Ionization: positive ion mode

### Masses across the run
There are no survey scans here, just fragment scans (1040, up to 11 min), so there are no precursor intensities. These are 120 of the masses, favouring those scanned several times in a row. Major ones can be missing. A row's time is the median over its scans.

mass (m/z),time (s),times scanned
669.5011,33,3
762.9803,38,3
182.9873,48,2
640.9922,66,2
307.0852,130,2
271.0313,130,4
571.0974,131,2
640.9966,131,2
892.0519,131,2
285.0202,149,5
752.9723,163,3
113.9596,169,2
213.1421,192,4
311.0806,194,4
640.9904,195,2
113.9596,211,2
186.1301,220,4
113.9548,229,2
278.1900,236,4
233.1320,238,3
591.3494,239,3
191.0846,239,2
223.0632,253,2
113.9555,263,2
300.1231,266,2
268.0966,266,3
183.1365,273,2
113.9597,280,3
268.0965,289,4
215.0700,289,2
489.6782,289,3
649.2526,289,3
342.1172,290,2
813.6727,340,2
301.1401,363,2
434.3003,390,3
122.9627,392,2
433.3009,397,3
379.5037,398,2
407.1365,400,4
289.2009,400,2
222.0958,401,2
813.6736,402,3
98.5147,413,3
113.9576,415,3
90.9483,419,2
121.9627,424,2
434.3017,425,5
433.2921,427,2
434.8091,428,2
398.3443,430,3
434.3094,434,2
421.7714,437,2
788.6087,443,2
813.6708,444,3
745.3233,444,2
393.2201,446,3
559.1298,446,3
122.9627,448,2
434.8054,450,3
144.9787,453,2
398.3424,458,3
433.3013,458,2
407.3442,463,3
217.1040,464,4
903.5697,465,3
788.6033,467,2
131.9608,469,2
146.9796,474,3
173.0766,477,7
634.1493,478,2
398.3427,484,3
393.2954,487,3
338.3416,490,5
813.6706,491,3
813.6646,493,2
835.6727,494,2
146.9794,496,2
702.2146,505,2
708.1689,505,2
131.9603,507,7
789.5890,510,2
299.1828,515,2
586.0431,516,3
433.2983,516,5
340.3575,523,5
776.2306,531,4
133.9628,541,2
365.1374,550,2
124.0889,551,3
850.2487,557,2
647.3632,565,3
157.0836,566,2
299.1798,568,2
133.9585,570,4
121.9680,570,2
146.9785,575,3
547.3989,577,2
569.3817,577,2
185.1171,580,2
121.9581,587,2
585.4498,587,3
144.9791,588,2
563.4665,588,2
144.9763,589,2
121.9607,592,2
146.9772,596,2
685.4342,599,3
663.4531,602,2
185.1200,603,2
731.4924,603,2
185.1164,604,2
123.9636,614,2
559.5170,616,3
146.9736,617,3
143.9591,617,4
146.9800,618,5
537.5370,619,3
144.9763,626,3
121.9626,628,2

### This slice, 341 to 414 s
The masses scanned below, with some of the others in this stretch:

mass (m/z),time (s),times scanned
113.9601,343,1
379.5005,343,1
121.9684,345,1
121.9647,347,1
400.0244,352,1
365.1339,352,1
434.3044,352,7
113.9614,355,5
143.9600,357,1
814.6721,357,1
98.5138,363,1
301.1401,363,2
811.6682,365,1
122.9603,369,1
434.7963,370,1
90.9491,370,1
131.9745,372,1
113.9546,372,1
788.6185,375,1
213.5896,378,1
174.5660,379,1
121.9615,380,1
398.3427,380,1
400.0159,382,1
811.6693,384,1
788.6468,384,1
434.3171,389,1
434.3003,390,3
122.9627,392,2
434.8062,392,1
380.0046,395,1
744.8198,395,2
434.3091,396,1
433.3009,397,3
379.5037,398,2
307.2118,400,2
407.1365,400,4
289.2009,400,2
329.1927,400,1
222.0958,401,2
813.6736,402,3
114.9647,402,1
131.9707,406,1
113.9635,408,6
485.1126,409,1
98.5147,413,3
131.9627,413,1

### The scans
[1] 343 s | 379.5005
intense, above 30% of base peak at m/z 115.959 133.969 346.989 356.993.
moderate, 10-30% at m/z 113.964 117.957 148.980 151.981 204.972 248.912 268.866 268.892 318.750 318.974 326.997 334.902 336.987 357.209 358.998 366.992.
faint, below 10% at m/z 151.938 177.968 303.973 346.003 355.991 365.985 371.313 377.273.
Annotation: Reads as inorganic or metal-containing ion.

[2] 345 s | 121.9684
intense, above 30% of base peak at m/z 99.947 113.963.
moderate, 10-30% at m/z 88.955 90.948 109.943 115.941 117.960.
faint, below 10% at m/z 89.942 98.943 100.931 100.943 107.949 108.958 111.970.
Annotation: Reads as inorganic or metal-containing ion.

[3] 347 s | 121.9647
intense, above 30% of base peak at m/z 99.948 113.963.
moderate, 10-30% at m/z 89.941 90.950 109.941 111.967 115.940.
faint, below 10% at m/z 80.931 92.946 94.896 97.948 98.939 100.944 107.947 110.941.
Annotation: Reads as inorganic or metal-containing ion.

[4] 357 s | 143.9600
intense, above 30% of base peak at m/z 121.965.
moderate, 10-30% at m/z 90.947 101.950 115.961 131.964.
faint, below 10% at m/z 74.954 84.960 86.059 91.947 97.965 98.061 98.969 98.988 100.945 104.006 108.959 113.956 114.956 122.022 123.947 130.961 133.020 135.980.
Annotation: Reads as inorganic or metal-containing ion.

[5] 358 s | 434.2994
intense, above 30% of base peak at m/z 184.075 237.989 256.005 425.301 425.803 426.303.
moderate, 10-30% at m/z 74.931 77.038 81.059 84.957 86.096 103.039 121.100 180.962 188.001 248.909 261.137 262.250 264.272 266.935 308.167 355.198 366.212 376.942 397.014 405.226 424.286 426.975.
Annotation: No formula scored well. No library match.

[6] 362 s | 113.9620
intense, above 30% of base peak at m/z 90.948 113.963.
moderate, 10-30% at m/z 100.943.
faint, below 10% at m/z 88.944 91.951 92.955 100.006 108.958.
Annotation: Reads as inorganic or metal-containing ion. This scan alone may not settle the call.

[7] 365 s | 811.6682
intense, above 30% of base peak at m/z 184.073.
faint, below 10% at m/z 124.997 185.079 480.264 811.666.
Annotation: SM 42:3;O2, C47H91N2O6P, [M+H]+; sphingomyelin by its class-specific fragments. Only the total of carbons and double bonds is known.
Annotated peaks:
- 811.666 precursor
- 184.073 C5H15NO4P+

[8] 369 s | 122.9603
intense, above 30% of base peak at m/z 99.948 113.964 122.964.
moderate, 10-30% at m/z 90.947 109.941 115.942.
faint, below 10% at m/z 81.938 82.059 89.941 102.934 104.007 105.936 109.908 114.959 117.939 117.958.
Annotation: Reads as inorganic or metal-containing ion.

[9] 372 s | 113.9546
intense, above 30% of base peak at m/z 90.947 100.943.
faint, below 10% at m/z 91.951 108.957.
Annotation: Reads as inorganic or metal-containing ion.

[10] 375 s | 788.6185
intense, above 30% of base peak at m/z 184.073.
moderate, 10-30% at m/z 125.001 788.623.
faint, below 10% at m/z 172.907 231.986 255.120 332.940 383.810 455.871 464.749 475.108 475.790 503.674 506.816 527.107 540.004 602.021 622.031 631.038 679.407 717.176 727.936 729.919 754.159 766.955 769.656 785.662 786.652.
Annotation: Level 3: PC 36:1 | C44H86NO8P | [M+H]+. Only the total of carbons and double bonds is known.
Annotated peaks:
- 788.623 precursor
- 184.073 C5H15NO4P+
- 125.001 C2H6O4P+

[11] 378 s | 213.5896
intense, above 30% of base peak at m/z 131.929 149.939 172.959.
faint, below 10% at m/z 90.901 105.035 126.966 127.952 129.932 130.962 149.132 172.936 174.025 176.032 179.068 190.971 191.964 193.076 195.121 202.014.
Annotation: Reads as inorganic or metal-containing ion.

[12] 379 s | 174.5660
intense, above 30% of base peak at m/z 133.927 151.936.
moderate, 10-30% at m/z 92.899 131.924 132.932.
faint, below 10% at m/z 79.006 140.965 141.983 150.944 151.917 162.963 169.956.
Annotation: Reads as inorganic or metal-containing ion.

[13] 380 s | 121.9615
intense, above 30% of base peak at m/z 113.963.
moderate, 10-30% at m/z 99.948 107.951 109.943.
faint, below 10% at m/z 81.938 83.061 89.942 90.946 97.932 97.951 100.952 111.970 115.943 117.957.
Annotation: Reads as inorganic or metal-containing ion.

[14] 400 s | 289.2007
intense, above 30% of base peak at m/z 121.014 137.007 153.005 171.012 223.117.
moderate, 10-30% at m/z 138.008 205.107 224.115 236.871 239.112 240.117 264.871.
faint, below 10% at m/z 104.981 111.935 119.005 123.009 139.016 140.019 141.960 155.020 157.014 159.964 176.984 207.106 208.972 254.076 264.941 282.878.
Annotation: Best ion formula, uncertain: C15H29O5+. This ion alone may not settle the call. Some main peaks are unassigned, so the spectrum may be mixed.

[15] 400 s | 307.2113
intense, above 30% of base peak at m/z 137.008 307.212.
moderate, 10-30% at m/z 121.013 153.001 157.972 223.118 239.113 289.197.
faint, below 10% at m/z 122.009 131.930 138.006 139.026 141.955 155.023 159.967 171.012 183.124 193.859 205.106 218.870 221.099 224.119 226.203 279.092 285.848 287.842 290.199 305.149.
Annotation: Best ion formula, uncertain: C15H31O6+.

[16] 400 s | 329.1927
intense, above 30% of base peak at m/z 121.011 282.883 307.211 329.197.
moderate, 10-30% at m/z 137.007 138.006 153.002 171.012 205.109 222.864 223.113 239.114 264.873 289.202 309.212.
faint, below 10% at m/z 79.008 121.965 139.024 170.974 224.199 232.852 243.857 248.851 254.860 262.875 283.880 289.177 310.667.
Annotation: Best ion formula, uncertain: C15H30NaO6+. This ion alone may not settle the call. Some main peaks are unassigned, so the spectrum may be mixed.

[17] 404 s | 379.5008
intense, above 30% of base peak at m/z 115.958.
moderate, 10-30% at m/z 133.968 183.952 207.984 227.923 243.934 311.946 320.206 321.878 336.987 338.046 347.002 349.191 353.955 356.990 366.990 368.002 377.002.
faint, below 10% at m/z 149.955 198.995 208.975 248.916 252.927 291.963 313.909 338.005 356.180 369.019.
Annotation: Reads as inorganic or metal-containing ion.

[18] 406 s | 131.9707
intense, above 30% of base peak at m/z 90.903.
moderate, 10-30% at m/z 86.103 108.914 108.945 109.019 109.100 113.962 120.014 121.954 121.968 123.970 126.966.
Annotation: Reads as inorganic or metal-containing ion.

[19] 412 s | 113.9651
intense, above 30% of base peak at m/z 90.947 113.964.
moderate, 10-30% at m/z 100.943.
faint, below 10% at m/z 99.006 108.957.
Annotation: Reads as iron adduct ion (FeC2H4NO+).

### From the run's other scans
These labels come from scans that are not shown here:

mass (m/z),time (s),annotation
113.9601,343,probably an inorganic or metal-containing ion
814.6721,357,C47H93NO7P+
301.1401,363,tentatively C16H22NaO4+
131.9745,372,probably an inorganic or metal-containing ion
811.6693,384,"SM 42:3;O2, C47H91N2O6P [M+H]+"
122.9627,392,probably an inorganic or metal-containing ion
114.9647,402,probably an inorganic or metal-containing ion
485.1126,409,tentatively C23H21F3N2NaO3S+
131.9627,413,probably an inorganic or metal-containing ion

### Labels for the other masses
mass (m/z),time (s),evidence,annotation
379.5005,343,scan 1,probably an inorganic or metal-containing ion
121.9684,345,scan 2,probably an inorganic or metal-containing ion
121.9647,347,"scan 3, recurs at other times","probably an inorganic or metal-containing ion (perhaps background, or a peak's tail)"
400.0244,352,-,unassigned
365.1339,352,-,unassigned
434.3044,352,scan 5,unassigned
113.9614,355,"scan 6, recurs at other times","probably an inorganic or metal-containing ion (perhaps background, or a peak's tail)"
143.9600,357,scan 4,probably an inorganic or metal-containing ion
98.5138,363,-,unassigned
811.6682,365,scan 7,"SM 42:3;O2, C47H91N2O6P [M+H]+"
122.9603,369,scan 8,probably an inorganic or metal-containing ion
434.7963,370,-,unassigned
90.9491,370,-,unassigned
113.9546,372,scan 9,probably an inorganic or metal-containing ion
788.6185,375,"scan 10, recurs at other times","PC 36:1, C44H86NO8P [M+H]+ (perhaps background, or a peak's tail)"
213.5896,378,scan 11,probably an inorganic or metal-containing ion
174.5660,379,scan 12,probably an inorganic or metal-containing ion
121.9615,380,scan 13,probably an inorganic or metal-containing ion
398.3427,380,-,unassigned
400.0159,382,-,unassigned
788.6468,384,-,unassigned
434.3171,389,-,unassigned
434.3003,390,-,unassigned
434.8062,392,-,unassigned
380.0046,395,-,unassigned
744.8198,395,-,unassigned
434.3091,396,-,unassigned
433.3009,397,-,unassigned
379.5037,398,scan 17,probably an inorganic or metal-containing ion
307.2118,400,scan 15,tentatively C15H31O6+
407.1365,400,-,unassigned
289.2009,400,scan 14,tentatively C15H29O5+ (the spectrum may be mixed)
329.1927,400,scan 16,tentatively C15H30NaO6+ (the spectrum may be mixed)
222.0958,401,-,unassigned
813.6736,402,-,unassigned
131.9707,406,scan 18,probably an inorganic or metal-containing ion
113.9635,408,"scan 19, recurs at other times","probably an iron adduct ion (perhaps background, or a peak's tail)"
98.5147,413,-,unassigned